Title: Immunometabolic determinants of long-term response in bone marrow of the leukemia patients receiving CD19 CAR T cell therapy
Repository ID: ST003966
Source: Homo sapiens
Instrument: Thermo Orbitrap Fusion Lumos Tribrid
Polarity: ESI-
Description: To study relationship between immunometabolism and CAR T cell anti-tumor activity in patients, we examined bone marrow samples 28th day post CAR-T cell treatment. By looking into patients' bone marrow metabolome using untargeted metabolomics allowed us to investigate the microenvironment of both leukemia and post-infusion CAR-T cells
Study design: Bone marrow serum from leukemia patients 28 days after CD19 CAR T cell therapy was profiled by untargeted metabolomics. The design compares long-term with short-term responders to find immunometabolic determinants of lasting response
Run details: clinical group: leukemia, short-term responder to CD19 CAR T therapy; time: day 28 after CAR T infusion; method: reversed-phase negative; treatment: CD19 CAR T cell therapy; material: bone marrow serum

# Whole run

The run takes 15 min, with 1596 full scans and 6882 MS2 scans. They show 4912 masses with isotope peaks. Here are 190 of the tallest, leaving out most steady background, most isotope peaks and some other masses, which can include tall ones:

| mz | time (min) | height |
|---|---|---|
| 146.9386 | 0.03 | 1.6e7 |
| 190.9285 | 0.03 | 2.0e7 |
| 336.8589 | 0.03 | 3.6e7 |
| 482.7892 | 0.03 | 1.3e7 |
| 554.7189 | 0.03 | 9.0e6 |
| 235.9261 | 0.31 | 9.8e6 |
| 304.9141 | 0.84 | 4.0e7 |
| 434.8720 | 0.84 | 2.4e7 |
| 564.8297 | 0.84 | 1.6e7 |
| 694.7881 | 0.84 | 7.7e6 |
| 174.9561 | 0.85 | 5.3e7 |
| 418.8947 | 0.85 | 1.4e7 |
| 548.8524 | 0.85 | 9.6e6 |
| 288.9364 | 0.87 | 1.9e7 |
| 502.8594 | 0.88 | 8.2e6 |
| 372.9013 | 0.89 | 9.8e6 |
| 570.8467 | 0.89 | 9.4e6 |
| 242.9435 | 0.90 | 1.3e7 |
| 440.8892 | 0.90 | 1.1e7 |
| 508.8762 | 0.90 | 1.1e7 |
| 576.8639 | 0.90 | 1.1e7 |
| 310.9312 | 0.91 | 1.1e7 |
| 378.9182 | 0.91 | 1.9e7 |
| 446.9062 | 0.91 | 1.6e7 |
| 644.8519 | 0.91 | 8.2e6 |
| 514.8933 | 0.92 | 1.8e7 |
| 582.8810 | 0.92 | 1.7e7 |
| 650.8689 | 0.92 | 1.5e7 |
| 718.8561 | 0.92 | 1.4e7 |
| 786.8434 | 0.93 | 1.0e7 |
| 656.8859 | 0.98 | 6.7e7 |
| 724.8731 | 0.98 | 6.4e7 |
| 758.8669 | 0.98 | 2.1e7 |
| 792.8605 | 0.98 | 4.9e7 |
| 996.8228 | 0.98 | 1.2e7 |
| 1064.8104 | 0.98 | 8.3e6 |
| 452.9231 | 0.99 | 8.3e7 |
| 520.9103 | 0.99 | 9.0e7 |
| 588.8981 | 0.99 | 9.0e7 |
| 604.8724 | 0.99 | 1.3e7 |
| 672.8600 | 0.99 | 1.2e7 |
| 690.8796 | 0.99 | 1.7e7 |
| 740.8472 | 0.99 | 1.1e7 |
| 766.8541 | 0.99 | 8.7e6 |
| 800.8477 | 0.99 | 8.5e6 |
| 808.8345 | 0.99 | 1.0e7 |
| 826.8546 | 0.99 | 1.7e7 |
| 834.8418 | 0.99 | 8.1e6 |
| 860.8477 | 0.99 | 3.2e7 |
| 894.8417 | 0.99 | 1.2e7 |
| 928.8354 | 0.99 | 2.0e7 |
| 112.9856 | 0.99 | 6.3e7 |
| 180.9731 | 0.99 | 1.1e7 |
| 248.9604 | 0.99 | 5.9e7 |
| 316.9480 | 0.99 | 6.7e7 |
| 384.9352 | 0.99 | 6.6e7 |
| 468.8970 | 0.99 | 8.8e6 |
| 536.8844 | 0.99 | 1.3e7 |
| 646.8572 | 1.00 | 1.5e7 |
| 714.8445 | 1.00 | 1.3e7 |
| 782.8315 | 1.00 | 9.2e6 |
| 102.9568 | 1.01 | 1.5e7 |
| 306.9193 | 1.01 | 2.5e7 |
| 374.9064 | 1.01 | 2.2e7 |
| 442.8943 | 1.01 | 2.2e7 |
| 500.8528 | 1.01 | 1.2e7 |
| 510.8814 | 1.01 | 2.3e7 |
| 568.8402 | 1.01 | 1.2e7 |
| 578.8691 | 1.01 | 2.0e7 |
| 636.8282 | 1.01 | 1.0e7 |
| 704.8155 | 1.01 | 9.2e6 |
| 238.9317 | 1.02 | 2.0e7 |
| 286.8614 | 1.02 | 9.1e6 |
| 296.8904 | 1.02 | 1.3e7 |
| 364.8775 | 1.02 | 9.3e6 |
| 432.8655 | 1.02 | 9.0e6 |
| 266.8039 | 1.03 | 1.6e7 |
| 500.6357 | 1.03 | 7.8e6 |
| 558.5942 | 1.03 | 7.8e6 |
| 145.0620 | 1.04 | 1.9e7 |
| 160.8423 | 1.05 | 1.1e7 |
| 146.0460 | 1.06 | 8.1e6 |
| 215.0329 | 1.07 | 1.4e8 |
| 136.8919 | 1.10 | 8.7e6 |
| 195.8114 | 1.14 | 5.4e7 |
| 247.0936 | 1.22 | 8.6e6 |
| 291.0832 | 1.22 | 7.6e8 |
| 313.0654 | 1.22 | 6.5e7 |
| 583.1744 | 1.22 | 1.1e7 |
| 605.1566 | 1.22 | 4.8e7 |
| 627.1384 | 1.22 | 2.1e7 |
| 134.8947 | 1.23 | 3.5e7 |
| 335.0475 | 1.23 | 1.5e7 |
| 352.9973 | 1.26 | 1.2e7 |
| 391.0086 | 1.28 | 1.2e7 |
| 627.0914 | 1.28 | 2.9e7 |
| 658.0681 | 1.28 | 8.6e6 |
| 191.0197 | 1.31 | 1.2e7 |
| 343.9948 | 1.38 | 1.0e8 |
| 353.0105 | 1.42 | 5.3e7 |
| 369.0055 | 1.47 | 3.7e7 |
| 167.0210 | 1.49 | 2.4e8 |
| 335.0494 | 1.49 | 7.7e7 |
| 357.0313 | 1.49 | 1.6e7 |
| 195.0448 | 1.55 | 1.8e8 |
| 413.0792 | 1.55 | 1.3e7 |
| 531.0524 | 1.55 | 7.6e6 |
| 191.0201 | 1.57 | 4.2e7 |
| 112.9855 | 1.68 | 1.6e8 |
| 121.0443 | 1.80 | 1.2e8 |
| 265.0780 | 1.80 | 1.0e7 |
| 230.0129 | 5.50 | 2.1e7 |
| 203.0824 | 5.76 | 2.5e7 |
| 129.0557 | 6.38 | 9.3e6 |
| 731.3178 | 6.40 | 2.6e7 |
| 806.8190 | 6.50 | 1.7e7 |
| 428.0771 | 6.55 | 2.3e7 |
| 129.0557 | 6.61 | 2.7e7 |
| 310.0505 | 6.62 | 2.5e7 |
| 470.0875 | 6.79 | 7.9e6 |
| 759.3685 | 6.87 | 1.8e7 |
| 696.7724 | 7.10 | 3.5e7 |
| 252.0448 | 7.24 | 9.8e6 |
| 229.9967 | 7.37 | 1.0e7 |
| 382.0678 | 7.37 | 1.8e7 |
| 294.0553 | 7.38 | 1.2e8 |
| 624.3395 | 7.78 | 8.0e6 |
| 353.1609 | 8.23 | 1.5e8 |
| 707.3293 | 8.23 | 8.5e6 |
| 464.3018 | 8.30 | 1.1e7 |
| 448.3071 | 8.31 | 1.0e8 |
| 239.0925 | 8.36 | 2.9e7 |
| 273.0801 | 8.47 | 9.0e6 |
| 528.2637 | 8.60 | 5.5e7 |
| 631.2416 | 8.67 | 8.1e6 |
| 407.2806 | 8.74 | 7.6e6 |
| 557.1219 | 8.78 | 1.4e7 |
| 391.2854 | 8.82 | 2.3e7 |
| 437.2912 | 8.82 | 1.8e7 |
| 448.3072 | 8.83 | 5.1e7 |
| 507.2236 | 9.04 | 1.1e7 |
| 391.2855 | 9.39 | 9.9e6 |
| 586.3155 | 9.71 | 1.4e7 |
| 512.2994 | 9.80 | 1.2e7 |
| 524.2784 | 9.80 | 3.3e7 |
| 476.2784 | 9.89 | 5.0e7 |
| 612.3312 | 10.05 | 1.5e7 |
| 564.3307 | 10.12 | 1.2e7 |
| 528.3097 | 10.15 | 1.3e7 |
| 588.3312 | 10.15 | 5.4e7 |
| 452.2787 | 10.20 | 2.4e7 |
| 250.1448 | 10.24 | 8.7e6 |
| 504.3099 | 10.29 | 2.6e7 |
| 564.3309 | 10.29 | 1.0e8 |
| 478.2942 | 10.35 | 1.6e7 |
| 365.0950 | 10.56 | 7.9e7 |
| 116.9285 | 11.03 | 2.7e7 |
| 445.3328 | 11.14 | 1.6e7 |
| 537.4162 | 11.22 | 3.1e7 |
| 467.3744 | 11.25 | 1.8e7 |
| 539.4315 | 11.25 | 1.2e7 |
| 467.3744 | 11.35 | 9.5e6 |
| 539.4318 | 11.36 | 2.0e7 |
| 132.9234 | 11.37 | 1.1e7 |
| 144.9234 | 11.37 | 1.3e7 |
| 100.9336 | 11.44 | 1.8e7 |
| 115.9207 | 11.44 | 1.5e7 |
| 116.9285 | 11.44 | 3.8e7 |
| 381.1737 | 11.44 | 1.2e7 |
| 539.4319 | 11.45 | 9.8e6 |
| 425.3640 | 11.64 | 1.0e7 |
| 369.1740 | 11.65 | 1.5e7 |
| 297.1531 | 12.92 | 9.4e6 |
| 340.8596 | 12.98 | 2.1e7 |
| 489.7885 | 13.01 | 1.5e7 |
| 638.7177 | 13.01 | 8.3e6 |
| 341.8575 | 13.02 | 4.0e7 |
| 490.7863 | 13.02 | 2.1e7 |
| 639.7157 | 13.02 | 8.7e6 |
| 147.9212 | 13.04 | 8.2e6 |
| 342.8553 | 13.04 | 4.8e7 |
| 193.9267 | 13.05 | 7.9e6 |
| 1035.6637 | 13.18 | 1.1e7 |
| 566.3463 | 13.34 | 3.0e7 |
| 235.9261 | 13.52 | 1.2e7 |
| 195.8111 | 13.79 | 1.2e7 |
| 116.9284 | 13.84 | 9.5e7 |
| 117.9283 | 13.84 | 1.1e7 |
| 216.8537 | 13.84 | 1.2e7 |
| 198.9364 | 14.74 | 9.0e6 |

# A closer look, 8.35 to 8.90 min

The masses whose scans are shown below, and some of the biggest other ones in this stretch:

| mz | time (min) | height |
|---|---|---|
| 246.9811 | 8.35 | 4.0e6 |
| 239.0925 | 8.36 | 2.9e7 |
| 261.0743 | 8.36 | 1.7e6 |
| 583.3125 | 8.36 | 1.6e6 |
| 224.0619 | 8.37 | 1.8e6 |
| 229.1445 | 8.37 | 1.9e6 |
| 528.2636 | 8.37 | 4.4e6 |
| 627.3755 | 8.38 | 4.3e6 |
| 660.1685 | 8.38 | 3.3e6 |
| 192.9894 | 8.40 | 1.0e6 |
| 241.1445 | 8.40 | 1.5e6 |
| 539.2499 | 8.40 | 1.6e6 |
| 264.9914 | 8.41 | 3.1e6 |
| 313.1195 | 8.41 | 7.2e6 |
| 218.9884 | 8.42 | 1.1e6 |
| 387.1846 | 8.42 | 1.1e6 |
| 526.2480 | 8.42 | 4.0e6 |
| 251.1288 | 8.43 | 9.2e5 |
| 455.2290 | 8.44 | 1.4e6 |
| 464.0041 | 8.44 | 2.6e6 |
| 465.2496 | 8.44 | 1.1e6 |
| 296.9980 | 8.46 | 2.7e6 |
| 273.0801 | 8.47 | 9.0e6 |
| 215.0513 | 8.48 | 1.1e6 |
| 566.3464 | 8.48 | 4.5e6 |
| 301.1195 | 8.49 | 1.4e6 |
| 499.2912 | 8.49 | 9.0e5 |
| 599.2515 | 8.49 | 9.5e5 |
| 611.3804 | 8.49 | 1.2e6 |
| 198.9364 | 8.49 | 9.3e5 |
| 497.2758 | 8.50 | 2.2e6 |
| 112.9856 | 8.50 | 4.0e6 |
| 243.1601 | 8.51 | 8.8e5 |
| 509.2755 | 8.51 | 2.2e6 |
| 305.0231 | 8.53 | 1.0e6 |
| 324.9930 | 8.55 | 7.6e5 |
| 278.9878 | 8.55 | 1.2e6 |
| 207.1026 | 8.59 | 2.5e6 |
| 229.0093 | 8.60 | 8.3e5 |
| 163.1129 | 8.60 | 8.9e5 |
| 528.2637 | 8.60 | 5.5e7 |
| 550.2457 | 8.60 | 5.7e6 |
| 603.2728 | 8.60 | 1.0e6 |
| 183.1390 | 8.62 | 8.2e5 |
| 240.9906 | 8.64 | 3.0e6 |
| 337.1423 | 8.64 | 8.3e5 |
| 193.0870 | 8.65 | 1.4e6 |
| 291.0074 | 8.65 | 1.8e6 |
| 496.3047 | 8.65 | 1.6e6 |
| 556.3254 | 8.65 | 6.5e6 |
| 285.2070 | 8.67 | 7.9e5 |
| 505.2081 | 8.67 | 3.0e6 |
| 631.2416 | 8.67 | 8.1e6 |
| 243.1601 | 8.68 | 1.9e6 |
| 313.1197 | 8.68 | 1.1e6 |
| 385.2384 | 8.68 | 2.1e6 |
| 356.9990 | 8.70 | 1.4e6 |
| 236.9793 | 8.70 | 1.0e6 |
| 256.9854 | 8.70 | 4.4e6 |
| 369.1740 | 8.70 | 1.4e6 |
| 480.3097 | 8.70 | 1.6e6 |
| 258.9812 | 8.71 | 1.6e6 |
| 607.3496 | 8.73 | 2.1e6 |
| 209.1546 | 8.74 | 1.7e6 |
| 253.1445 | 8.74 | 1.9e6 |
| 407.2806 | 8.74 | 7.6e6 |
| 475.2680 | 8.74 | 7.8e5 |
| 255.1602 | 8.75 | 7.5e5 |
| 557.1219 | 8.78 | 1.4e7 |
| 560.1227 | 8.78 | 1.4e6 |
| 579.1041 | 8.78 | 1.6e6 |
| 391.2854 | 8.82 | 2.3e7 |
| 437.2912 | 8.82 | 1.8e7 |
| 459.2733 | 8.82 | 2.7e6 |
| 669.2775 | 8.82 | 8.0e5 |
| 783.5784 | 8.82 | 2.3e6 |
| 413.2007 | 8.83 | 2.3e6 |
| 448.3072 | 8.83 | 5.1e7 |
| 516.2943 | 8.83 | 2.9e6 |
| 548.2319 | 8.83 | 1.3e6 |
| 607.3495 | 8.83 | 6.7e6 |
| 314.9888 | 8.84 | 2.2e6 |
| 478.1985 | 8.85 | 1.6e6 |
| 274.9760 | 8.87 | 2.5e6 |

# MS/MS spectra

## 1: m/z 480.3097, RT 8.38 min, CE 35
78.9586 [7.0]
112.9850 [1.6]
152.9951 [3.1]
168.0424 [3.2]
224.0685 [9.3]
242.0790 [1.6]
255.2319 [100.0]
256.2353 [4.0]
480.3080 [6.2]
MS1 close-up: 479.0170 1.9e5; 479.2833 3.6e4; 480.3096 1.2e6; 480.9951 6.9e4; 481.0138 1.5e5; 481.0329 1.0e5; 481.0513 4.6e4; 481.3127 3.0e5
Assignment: Ion C23H47NO7P-, likely [M-H]- of C23H48NO7P; structure open.
Assigned peaks: 78.9586 = O3P-; 224.0685 = C7H15NO5P-; 255.2319 = C16H31O2-; 480.3080 = precursor

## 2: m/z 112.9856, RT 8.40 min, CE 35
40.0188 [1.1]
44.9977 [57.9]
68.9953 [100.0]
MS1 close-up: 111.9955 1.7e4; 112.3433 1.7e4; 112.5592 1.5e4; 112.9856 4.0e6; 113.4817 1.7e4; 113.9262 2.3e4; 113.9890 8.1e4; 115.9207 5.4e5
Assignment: [M-H]- of C2HF3O2, probably Trifluoroacetic acid, O=C(O)C(F)(F)F.
Assigned peaks: 68.9953 = CF3- (CO2 lost)
Structure candidates for C2HF3O2 [M-H]-, most likely first: Trifluoroacetic acid, O=C(O)C(F)(F)F: 81%; something else: 19%

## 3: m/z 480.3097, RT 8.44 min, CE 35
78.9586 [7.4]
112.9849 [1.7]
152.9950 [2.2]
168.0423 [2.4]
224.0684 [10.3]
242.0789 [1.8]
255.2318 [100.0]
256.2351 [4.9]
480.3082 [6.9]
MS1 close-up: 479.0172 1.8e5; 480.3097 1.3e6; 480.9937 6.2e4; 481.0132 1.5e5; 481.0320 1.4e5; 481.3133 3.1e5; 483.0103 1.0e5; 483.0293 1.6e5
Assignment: Ion C23H47NO7P-, likely [M-H]- of C23H48NO7P; structure open.
Assigned peaks: 78.9586 = O3P-; 224.0684 = C7H15NO5P-; 255.2318 = C16H31O2-; 480.3082 = precursor

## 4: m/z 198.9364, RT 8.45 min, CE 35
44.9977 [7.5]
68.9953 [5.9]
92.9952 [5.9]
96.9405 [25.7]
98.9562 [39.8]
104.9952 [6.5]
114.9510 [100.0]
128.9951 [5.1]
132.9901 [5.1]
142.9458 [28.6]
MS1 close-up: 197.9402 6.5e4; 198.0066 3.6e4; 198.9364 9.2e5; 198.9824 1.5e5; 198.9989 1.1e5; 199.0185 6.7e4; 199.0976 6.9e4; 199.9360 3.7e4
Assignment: Reads as inorganic or metal-containing ion.

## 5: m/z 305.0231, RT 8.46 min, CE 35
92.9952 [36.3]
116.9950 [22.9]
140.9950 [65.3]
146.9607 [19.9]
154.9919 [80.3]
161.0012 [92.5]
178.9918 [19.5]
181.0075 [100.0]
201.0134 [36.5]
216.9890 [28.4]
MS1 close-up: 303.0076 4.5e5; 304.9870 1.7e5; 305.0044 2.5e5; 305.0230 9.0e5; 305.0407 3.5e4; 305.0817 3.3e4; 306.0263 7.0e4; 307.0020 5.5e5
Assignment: Likely salt cluster ion: C8H12O8Na3-. This scan alone may not settle the call.

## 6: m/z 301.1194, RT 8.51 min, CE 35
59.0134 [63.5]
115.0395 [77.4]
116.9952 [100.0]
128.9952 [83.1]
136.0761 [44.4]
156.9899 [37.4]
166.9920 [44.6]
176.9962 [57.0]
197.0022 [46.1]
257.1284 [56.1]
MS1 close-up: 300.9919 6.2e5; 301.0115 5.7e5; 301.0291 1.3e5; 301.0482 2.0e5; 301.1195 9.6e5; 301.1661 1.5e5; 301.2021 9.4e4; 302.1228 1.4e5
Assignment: Precursor loses CO2 to 257.1284. The spectrum may be mixed.

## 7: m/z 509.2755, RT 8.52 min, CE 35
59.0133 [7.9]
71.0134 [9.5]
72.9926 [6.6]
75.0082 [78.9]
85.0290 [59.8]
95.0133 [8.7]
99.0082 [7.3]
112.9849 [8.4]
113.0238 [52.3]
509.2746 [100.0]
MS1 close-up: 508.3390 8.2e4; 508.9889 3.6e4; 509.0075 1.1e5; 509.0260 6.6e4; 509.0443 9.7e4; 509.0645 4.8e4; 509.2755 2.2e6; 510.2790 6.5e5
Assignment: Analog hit: Androsterone glucuronide | CC12CCC3C(CCC4CC(OC5OC(C(=O)O)C(O)C(O)C5O)CCC43C)C1CCC2=O | [M-H]- | delta +44.0262 | +C2H4O. Formula C27H42O9, [M-H]-. The link is tentative.
Assigned peaks: 59.0133 = C2H3O2-; 71.0134 = C3H3O2-; 72.9926 = C2HO3-; 75.0082 = C2H3O3-; 85.0290 = C4H5O2-; 95.0133 = C5H3O2-; 99.0082 = C4H3O3-; 113.0238 = C5H5O3-; 509.2746 = precursor

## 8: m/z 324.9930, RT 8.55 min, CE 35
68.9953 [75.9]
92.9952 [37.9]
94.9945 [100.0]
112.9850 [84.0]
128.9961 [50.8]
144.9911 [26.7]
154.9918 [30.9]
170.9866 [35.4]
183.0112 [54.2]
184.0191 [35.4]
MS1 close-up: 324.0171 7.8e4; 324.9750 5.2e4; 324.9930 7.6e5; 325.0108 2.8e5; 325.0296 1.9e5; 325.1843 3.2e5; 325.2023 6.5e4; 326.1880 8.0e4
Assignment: Not annotated. The spectrum may be mixed.

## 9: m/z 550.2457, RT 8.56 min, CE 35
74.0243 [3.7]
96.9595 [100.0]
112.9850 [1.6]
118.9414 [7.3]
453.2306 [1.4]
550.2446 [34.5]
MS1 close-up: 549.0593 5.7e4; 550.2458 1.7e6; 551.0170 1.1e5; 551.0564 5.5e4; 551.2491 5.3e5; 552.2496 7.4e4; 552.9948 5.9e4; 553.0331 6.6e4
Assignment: Ion C26H41NNaO8S-, likely [M+Na-2H]- of C26H43NO8S; structure open. This ion alone may not settle the call.
Assigned peaks: 96.9595 = HO4S-; 550.2446 = precursor

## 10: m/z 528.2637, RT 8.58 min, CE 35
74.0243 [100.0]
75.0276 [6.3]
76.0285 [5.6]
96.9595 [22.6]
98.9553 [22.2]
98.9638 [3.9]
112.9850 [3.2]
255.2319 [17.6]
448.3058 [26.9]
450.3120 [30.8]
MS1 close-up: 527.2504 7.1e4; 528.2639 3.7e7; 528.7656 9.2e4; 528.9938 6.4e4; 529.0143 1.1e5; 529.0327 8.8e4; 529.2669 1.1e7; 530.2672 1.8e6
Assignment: Elutes with scan 9, and together they fit one molecule, C26H43NO8S, as [M+Na-2H]- there and [M-H]- here. The ion is then C26H42NO8S-.
Assigned peaks: 74.0243 = C2H4NO2-; 96.9595 = HO4S-; 255.2319 = C16H31O2-; 448.3058 = C26H42NO5- (SO3 lost)
Structure candidates for C26H43NO8S [M-H]-, most likely first: CC(CCC(=O)NCC(=O)O)C1CCC2C3C(O)CC4CC(OS(=O)(=O)O)CCC4(C)C3CCC12C: 12%; glycochenodeoxycholic acid 7-sulfate, CC(CCC(=O)NCC(=O)O)C1CCC2C3C(OS(=O)(=O)O)CC4CC(O)CCC4(C)C3CCC12C: 4%; something else: 84%

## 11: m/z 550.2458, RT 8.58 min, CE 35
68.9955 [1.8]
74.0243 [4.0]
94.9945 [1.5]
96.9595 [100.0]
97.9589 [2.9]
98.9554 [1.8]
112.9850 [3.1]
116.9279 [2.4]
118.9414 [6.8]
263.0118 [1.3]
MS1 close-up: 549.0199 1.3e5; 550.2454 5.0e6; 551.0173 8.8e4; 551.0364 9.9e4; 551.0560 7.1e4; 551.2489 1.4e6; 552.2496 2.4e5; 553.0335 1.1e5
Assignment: Ion C26H41NNaO8S-, likely [M+Na-2H]- of C26H43NO8S; structure open. This ion alone may not settle the call.
Assigned peaks: 74.0243 = C2H4NO2-; 96.9595 = HO4S-

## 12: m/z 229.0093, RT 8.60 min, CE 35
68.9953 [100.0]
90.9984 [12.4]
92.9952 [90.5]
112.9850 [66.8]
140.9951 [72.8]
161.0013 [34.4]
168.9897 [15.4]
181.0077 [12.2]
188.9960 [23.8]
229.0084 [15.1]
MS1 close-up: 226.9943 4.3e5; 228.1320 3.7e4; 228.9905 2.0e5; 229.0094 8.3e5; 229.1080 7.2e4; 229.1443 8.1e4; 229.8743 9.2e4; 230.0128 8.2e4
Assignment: The ion is C8H3F6O-.
Assigned peaks: 68.9953 = CF3-; 92.9952 = C3F3-; 161.0013 = C7HF4- (CH2F2O lost); 229.0084 = precursor

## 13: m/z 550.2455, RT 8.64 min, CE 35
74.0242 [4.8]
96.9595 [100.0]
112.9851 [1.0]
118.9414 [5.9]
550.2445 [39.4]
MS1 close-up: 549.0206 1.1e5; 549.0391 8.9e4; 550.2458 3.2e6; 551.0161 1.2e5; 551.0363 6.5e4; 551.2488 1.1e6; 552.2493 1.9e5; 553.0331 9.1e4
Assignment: Ion C26H41NNaO8S-, likely [M+Na-2H]- of C26H43NO8S; structure open. Likely class: Steroids and steroid derivatives. This ion alone may not settle the call.
Assigned peaks: 74.0242 = C2H4NO2-; 96.9595 = HO4S-; 550.2445 = precursor

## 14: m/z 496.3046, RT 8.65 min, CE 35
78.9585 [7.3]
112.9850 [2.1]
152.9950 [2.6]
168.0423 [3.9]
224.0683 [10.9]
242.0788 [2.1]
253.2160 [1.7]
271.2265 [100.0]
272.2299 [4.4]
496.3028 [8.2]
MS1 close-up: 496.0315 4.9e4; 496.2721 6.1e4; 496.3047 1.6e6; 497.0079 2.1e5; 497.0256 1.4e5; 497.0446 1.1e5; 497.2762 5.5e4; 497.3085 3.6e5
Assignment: The ion is C23H47NO8P-.
Assigned peaks: 78.9585 = O3P-; 224.0683 = C7H15NO5P-; 271.2265 = C16H31O3-; 496.3028 = precursor

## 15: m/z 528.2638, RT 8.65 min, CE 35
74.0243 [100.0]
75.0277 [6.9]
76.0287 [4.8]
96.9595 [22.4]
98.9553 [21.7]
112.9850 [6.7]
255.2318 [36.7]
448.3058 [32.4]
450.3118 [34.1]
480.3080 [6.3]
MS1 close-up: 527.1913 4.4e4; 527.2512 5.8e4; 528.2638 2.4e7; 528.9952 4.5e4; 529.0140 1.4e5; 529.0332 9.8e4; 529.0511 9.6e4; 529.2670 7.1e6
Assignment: Elutes with scan 9, and together they fit one molecule, C26H43NO8S, as [M+Na-2H]- there and [M-H]- here. That would make the ion C26H42NO8S-.
Assigned peaks: 74.0243 = C2H4NO2-; 96.9595 = HO4S-; 255.2318 = C16H31O2-; 448.3058 = C26H42NO5- (SO3 lost)
Structure candidates for C26H43NO8S [M-H]-, most likely first: CC(CCC(=O)NCC(=O)O)C1CCC2C3C(O)CC4CC(OS(=O)(=O)O)CCC4(C)C3CCC12C: 12%; glycochenodeoxycholic acid 7-sulfate, CC(CCC(=O)NCC(=O)O)C1CCC2C3C(OS(=O)(=O)O)CC4CC(O)CCC4(C)C3CCC12C: 4%; something else: 84%

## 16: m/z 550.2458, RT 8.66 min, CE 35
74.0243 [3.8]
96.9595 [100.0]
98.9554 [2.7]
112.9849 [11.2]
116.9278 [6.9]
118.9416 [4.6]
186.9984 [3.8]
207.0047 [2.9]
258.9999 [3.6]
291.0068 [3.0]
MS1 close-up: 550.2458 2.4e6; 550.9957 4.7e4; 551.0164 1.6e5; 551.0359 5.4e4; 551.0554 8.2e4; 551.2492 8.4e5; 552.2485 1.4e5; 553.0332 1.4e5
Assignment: Ion C26H41NNaO8S-, likely [M+Na-2H]- of C26H43NO8S; structure open. Likely class: Steroids and steroid derivatives. This ion alone may not settle the call.
Assigned peaks: 96.9595 = HO4S-; 112.9849 = C2H2NaO4-

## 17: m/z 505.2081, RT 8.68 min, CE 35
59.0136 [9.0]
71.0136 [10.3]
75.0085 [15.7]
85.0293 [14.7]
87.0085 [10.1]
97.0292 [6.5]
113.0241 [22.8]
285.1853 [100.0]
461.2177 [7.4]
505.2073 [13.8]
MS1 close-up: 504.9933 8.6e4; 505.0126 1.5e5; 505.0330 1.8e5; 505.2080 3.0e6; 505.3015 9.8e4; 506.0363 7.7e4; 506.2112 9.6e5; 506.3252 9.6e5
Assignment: Ion C26H33O10-, likely [M-H]- of C26H34O10; structure open.
Assigned peaks: 59.0136 = C2H3O2-; 71.0136 = C3H3O2-; 75.0085 = C2H3O3-; 85.0293 = C4H5O2-; 87.0085 = C3H3O3-; 97.0292 = C5H5O2-; 113.0241 = C5H5O3-; 285.1853 = C19H25O2-; 505.2073 = precursor

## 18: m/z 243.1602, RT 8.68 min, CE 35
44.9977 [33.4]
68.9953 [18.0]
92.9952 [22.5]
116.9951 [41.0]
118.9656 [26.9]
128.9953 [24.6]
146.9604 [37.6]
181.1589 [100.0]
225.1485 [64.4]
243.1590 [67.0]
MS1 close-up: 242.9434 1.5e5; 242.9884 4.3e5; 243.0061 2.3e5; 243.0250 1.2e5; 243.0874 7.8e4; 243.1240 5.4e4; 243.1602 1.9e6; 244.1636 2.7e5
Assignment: Ion C13H23O4-, likely [M-H]- of C13H24O4; structure open. Likely class: Fatty Acyls.
Assigned peaks: 44.9977 = CHO2-; 181.1589 = C12H21O- (CH2O3 lost); 225.1485 = C13H21O3- (H2O lost); 243.1590 = precursor
Structure candidates for C13H24O4 [M-H]-, most likely first: Brassylic acid, O=C(O)CCCCCCCCCCCC(=O)O: 23%; 2-propan-2-yldecanedioic acid, CC(C)C(CCCCCCCC(=O)O)C(=O)O: 6%; something else: 71%

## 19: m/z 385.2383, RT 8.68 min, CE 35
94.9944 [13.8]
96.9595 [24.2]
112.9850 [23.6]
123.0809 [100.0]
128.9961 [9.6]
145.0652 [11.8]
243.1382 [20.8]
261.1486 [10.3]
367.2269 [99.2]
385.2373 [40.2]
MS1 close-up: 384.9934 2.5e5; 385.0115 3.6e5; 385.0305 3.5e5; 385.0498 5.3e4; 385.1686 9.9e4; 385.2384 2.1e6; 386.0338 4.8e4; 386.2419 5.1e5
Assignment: Ion C24H33O4-, likely [M-H]- of C24H34O4; structure open.
Assigned peaks: 123.0809 = C8H11O-; 145.0652 = C10H9O-; 243.1382 = C16H19O2-; 261.1486 = C16H21O3-; 367.2269 = C24H31O3- (H2O lost); 385.2373 = precursor

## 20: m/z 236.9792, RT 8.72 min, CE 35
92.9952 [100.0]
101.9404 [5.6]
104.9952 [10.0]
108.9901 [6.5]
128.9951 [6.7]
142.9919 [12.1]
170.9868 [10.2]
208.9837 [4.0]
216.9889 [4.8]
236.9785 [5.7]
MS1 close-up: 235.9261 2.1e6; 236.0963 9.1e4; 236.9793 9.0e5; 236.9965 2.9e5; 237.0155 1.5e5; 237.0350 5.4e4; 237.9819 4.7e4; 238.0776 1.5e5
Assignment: Tentative composition C6F7O2-.
Assigned peaks: 92.9952 = C3F3-; 104.9952 = C4F3-; 108.9901 = C3F3O-; 142.9919 = C4F5- (C2F2O2 lost); 170.9868 = C5F5O- (CF2O lost); 208.9837 = C5F7O- (CO lost); 236.9785 = precursor

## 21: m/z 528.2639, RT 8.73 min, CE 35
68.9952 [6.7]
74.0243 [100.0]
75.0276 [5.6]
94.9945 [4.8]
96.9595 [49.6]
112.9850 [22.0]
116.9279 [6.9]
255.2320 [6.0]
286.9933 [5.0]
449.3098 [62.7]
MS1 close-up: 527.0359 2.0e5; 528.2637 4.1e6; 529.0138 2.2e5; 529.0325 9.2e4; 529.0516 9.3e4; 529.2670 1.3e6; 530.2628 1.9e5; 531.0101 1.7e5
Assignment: Comes out with scan 9, and together they fit one molecule, C26H43NO8S, as [M+Na-2H]- there and [M-H]- here. The ion is then C26H42NO8S-.
Assigned peaks: 74.0243 = C2H4NO2-; 96.9595 = HO4S-; 255.2320 = C16H31O2-
Structure candidates for C26H43NO8S [M-H]-, most likely first: CC(CCC(=O)NCC(=O)O)C1CCC2C3C(O)CC4CC(OS(=O)(=O)O)CCC4(C)C3CCC12C: 18%; glycochenodeoxycholic acid 7-sulfate, CC(CCC(=O)NCC(=O)O)C1CCC2C3C(OS(=O)(=O)O)CC4CC(O)CCC4(C)C3CCC12C: 14%; something else: 68%

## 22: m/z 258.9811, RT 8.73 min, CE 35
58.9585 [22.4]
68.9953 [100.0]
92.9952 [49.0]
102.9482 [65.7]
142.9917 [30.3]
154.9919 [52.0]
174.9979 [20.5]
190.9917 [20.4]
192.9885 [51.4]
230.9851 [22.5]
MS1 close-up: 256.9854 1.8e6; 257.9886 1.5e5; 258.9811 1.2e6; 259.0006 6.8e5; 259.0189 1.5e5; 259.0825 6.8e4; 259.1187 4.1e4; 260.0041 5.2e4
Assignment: Precursor loses CO to 230.9851.

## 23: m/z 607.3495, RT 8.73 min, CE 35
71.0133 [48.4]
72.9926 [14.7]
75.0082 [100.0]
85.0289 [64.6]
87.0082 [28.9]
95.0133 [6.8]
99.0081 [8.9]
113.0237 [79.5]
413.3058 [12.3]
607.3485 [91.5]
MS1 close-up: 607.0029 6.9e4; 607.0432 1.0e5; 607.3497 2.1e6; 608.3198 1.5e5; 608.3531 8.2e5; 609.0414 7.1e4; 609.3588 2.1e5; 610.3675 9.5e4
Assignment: Ion C33H51O10-, likely [M-H]- of C33H52O10; structure open.
Assigned peaks: 71.0133 = C3H3O2-; 72.9926 = C2HO3-; 75.0082 = C2H3O3-; 85.0289 = C4H5O2-; 87.0082 = C3H3O3-; 95.0133 = C5H3O2-; 99.0081 = C4H3O3-; 113.0237 = C5H5O3-; 607.3485 = precursor

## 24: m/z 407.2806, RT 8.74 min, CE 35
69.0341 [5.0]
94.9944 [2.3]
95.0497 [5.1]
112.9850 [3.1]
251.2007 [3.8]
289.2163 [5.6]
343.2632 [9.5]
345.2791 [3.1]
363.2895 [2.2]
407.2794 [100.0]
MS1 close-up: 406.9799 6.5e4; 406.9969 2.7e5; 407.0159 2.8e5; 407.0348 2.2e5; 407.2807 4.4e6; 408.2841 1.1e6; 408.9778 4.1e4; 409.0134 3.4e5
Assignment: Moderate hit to cholic acid, CC(CCC(=O)O)C1CCC2C3C(O)CC4CC(O)CCC4(C)C3CC(O)C12C; C24H40O5 as [M-H]-. The formula is firmer than the structure.
Assigned peaks: 69.0341 = C4H5O-; 95.0497 = C6H7O-; 343.2632 = C23H35O2- (CH2O2 + H2O lost); 345.2791 = C23H37O2- (CH2O3 lost); 407.2794 = precursor

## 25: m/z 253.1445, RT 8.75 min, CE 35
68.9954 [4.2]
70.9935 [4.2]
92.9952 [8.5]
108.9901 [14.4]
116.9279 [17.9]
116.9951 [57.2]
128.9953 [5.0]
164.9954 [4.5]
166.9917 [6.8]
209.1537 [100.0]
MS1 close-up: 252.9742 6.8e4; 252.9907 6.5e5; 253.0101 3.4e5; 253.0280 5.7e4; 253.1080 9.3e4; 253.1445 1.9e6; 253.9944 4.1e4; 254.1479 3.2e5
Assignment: Tentatively C=C1C(=O)OC(CCCCCCCC)C1C(=O)O (C14H22O4, [M-H]-).
Assigned peaks: 209.1537 = C13H21O2- (CO2 lost)
Structure candidates for C14H22O4 [M-H]-, most likely first: C=C1C(=O)OC(CCCCCCCC)C1C(=O)O: 67%; something else: 33%

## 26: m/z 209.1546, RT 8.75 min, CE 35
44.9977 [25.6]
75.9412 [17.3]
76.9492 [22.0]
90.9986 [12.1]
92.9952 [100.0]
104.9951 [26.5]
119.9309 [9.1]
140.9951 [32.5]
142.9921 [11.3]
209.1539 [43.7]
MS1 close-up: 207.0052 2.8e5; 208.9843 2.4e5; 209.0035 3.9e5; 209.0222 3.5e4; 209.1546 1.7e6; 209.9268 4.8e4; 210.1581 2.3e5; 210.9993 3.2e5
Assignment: The ion is C13H21O2-. May be an in-source fragment. Some main peaks are unassigned, so the spectrum may be mixed.

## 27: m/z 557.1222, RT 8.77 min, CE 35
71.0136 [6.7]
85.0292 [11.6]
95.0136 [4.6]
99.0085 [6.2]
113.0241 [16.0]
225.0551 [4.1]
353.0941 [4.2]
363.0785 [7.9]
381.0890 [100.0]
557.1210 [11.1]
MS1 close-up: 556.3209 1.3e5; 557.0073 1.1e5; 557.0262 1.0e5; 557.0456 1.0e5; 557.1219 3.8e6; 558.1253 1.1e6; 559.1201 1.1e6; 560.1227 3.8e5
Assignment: Ion C28H26ClO10-, likely [M-H]- of C28H27ClO10; structure open.
Assigned peaks: 71.0136 = C3H3O2-; 85.0292 = C4H5O2-; 95.0136 = C5H3O2-; 99.0085 = C4H3O3-; 113.0241 = C5H5O3-; 225.0551 = C14H9O3-; 353.0941 = C21H18ClO3-; 363.0785 = C22H16ClO3-; 381.0890 = C22H18ClO4-; 557.1210 = precursor

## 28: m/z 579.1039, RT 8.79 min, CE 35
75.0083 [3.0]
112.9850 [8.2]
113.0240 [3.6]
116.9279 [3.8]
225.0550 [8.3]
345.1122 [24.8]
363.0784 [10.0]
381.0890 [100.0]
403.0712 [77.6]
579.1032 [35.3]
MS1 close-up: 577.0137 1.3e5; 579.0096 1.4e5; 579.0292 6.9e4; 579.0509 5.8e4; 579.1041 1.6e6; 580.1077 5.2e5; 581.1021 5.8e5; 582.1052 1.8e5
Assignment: Elutes with scan 27, and the two masses fit one molecule, C28H27ClO10, as [M-H]- there and [M+Na-2H]- here. So this ion is probably C28H25ClNaO10-.
Assigned peaks: 112.9850 = C2H2NaO4-; 225.0550 = C14H9O3-; 345.1122 = C22H17O4-; 363.0784 = C22H16ClO3-; 381.0890 = C22H18ClO4-; 403.0712 = C24H16ClO4-; 579.1032 = precursor

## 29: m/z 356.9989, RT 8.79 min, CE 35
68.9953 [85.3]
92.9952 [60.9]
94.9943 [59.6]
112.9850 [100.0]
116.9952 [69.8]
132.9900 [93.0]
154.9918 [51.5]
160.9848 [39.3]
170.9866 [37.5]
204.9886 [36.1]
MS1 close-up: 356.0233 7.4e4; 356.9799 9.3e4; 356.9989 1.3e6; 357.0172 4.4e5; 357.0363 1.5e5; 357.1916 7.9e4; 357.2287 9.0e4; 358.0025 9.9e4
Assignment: No annotation.

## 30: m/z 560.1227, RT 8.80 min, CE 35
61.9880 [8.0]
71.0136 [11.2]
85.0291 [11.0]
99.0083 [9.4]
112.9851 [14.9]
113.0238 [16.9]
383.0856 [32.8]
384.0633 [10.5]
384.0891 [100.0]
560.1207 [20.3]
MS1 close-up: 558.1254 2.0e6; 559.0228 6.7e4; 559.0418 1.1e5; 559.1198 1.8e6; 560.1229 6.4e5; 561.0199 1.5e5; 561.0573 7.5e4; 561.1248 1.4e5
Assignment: Precursor loses C6H8O6 to 384.0891.

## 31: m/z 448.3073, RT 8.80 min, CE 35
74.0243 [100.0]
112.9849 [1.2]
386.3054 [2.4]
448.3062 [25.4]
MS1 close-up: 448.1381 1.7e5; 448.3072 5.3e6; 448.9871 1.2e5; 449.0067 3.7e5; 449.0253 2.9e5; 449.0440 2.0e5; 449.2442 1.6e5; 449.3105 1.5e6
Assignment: Likely Glycoursodeoxycholic acid, CC(CCC(=O)NCC(=O)O)C1CCC2C3C(O)CC4CC(O)CCC4(C)C3CCC12C or a close isomer (C26H43NO5, [M-H]-). Likely class: Steroids and steroid derivatives.
Assigned peaks: 74.0243 = C2H4NO2-; 448.3062 = precursor

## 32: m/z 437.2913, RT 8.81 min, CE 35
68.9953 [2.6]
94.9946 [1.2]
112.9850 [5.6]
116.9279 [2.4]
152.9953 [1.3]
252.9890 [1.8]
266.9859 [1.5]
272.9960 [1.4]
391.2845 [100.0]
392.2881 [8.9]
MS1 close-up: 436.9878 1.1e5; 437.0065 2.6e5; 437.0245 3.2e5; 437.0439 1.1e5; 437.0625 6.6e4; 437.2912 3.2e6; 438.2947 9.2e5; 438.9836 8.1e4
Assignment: The ion is C25H41O6-. This scan alone may not settle the call.
Assigned peaks: 391.2845 = C24H39O4- (CH2O2 lost)

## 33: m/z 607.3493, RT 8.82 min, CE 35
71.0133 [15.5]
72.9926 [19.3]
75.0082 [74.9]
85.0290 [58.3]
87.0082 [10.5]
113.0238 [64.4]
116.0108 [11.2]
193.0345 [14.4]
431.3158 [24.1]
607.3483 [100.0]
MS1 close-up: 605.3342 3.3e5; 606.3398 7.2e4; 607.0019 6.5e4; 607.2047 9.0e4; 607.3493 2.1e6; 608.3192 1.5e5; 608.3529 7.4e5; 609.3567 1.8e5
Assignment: Ion C33H51O10-, likely [M-H]- of C33H52O10; structure open.
Assigned peaks: 71.0133 = C3H3O2-; 72.9926 = C2HO3-; 75.0082 = C2H3O3-; 85.0290 = C4H5O2-; 87.0082 = C3H3O3-; 113.0238 = C5H5O3-; 193.0345 = C6H9O7-; 607.3483 = precursor

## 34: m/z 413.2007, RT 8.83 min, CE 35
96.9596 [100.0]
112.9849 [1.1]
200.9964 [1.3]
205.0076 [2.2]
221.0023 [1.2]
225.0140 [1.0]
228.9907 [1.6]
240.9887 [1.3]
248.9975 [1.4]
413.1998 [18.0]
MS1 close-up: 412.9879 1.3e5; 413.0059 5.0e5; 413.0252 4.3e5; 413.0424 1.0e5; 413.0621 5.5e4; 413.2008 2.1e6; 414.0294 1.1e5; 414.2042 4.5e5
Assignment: Ion C21H33O6S-, likely [M-H]- of C21H34O6S; structure open. Likely class: Steroids and steroid derivatives.
Assigned peaks: 96.9596 = HO4S-; 413.1998 = precursor
Structure candidates for C21H34O6S [M-H]-, most likely first: CC(O)C1(O)CCC2C3CC=C4CC(OS(=O)(=O)O)CCC4(C)C3CCC21C: 14%; N-Palmitoyl Arginine, CC12CCC3C(CCC4CCCCC43C)C1CCC2=CC(O)(O)OS(=O)(=O)O: 11%; something else: 75%

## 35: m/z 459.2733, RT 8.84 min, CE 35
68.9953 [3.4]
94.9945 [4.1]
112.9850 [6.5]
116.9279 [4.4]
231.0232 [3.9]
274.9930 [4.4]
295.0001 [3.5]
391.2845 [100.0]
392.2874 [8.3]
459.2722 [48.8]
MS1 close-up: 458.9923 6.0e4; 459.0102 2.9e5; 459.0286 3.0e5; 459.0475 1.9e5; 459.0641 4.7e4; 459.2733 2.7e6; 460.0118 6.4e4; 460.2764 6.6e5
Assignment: Appears at about the same time as scan 32, and together they fit one molecule, C24H40O4, as [M+HCOO]- there and [M-H+HCOONa]- here. So this ion is probably C25H40NaO6-.
Assigned peaks: 112.9850 = C2H2NaO4-; 391.2845 = C24H39O4- (CHNaO2 lost); 459.2722 = precursor

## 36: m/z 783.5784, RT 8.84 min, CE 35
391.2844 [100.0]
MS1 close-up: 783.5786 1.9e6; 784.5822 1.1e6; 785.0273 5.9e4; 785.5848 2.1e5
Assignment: Elutes with scan 32, and together they fit one molecule, C24H40O4, as [M+HCOO]- there and [2M-H]- here. So this ion is probably C48H79O8-.
Assigned peaks: 391.2844 = C24H39O4-

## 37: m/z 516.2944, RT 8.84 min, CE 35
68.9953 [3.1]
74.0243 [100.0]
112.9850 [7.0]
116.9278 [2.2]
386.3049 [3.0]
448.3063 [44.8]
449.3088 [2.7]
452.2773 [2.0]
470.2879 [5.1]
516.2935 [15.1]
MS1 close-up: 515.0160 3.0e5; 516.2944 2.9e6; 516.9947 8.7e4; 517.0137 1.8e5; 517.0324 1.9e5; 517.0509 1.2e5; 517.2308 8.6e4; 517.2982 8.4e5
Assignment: Comes out with scan 31, and the two masses fit one molecule, C26H43NO5, as [M-H]- there and [M-H+HCOONa]- here. So this ion is probably C27H43NNaO7-.
Assigned peaks: 74.0243 = C2H4NO2-; 112.9850 = C2H2NaO4-; 516.2935 = precursor

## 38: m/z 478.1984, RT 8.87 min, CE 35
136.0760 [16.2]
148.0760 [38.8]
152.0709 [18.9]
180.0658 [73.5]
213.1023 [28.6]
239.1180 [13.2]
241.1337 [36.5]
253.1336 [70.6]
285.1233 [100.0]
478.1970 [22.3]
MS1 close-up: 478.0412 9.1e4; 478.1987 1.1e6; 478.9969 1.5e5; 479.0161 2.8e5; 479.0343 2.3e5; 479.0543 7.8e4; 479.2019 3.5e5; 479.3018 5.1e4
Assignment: Ion C26H28N3O6-, likely [M-H]- of C26H29N3O6; structure open. Likely class: Tetrapyrroles and derivatives.
Assigned peaks: 136.0760 = C8H10NO-; 148.0760 = C9H10NO-; 152.0709 = C8H10NO2-; 180.0658 = C9H10NO3-; 213.1023 = C13H13N2O-; 239.1180 = C15H15N2O-; 241.1337 = C15H17N2O-; 253.1336 = C16H17N2O-; 285.1233 = C16H17N2O3-; 478.1970 = precursor
Structure candidates for C26H29N3O6 [M-H]-, most likely first: C=CC1=C(C)C(=Cc2[nH]c(Cc3[nH]c(C=O)c(C)c3CCC(=O)O)c(CCC(=O)O)c2C)NC1=O: 11%; C=CC1=C(C)C(=O)NC1=Cc1[nH]c(Cc2[nH]c(C=O)c(C)c2CCC(=O)O)c(CCC(=O)O)c1C: 8%; something else: 81%

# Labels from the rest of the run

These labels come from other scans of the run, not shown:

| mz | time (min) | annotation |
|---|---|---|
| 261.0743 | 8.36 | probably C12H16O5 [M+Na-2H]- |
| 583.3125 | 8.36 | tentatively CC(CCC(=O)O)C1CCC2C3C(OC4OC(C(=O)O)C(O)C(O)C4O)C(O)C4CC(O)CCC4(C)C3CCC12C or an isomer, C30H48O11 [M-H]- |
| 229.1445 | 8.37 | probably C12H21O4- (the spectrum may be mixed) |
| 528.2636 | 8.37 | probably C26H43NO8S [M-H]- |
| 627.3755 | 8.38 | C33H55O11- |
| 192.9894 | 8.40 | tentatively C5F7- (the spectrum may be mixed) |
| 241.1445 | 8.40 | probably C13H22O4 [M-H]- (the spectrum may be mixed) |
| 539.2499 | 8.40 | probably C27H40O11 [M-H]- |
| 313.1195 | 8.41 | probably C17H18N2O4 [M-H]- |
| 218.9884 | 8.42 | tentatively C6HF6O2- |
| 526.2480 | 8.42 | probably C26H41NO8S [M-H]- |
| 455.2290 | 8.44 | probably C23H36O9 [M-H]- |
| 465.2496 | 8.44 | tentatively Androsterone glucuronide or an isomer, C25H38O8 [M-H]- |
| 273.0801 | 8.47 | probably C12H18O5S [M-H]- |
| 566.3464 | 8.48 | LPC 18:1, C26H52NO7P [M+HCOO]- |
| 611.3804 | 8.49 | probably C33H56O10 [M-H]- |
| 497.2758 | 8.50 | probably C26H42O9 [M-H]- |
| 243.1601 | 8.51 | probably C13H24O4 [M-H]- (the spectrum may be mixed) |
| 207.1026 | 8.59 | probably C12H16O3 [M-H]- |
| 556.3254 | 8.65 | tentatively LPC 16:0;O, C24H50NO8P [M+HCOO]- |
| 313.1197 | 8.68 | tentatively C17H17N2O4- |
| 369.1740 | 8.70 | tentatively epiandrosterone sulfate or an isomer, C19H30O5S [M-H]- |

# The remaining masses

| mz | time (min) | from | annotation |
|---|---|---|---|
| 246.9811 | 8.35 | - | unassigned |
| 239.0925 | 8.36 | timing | probably [M-H]- of the molecule that gives 261.0743 (C12H16O5) |
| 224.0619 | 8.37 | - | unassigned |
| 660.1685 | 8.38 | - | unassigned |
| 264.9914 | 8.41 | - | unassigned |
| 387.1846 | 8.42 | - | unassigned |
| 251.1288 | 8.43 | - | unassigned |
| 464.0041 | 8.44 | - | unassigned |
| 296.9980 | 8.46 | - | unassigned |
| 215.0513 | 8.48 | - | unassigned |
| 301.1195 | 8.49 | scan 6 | unassigned |
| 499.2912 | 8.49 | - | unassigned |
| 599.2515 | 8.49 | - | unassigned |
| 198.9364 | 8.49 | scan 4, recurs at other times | probably an inorganic or metal-containing ion (perhaps background, or a peak's tail) |
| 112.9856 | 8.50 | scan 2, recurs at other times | likely Trifluoroacetic acid, C2HF3O2 [M-H]-, usually a lab contaminant (perhaps background, or a peak's tail) |
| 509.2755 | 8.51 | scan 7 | probably C27H42O9 [M-H]- |
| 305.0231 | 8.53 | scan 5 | probably a salt cluster ion |
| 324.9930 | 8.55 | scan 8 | unassigned |
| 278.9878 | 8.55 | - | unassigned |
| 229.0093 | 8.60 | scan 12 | C8H3F6O- |
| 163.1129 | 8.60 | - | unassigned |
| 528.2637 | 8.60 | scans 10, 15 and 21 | probably C26H43NO8S [M-H]- |
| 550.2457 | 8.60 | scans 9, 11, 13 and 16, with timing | probably [M+Na-2H]- of the molecule that gives 528.2637 (C26H43NO8S) |
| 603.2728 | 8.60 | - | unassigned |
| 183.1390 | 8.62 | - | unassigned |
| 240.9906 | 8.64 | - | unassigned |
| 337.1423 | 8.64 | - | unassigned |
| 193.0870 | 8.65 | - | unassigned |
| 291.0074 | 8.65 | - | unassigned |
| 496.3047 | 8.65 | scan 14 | C23H47NO8P- |
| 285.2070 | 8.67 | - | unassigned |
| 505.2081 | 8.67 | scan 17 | probably C26H34O10 [M-H]- |
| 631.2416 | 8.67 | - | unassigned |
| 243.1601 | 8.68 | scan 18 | probably C13H24O4 [M-H]- |
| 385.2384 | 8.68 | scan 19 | probably C24H34O4 [M-H]- |
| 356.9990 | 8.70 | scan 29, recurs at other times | unassigned (perhaps background, or a peak's tail) |
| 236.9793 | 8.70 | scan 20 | tentatively C6F7O2- |
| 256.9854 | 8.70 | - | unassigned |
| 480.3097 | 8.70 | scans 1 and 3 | probably C23H48NO7P [M-H]- |
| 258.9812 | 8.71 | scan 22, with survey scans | probably an isotope peak of 256.9854 |
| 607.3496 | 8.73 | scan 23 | probably C33H52O10 [M-H]- |
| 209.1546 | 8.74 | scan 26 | probably C13H21O2- (the spectrum may be mixed) |
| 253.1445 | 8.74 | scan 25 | tentatively C=C1C(=O)OC(CCCCCCCC)C1C(=O)O, C14H22O4 [M-H]- |
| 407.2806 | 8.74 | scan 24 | tentatively cholic acid or an isomer, C24H40O5 [M-H]- |
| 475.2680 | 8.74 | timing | probably [M-H+HCOONa]- of the molecule that gives 407.2806 (tentatively cholic acid or an isomer) |
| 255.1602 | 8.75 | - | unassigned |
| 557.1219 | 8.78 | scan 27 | probably C28H27ClO10 [M-H]- |
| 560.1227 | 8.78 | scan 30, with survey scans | probably an isotope peak of 557.1219 |
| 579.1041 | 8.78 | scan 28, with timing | probably [M+Na-2H]- of the molecule that gives 557.1219 (C28H27ClO10) |
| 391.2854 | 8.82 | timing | probably [M-H]- of the molecule that gives 437.2912 (C24H40O4) |
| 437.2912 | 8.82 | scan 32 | probably C25H41O6-, which with 391.2854, 459.2733 and 783.5784 fits [M+HCOO]- of C24H40O4 |
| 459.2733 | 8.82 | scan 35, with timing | probably [M-H+HCOONa]- of the molecule that gives 437.2912 (C24H40O4) |
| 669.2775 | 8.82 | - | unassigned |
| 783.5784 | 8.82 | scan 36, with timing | probably [2M-H]- of the molecule that gives 437.2912 (C24H40O4) |
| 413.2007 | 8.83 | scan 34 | probably C21H34O6S [M-H]- |
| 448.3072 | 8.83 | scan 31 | likely Glycoursodeoxycholic acid or an isomer, C26H43NO5 [M-H]- |
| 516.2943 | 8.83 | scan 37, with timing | probably [M-H+HCOONa]- of the molecule that gives 448.3072 (likely Glycoursodeoxycholic acid or an isomer) |
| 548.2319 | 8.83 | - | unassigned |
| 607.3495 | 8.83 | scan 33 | probably C33H52O10 [M-H]- |
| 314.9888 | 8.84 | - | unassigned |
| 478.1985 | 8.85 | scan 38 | probably C26H29N3O6 [M-H]- |
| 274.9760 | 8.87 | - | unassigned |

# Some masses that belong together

- At 8.36 min, 2 masses probably come from one molecule, C12H16O5: 261.0743 [M+Na-2H]- and 239.0925 [M-H]-.
- At 8.60 min, 2 masses probably come from one molecule, C26H43NO8S: 528.2637 [M-H]- and 550.2457 [M+Na-2H]-.
- At 8.74 min, 2 masses probably come from one molecule, tentatively cholic acid or an isomer (C24H40O5): 407.2806 [M-H]- and 475.2680 [M-H+HCOONa]-.
- At 8.78 min, 2 masses probably come from one molecule, C28H27ClO10: 557.1219 [M-H]- and 579.1041 [M+Na-2H]-.
- At 8.82 min, 4 masses probably come from one molecule, C24H40O4: 437.2912 [M+HCOO]-, 391.2854 [M-H]-, 459.2733 [M-H+HCOONa]- and 783.5784 [2M-H]-.
- At 8.83 min, 2 masses probably come from one molecule, likely Glycoursodeoxycholic acid or an isomer (C26H43NO5): 448.3072 [M-H]- and 516.2943 [M-H+HCOONa]-.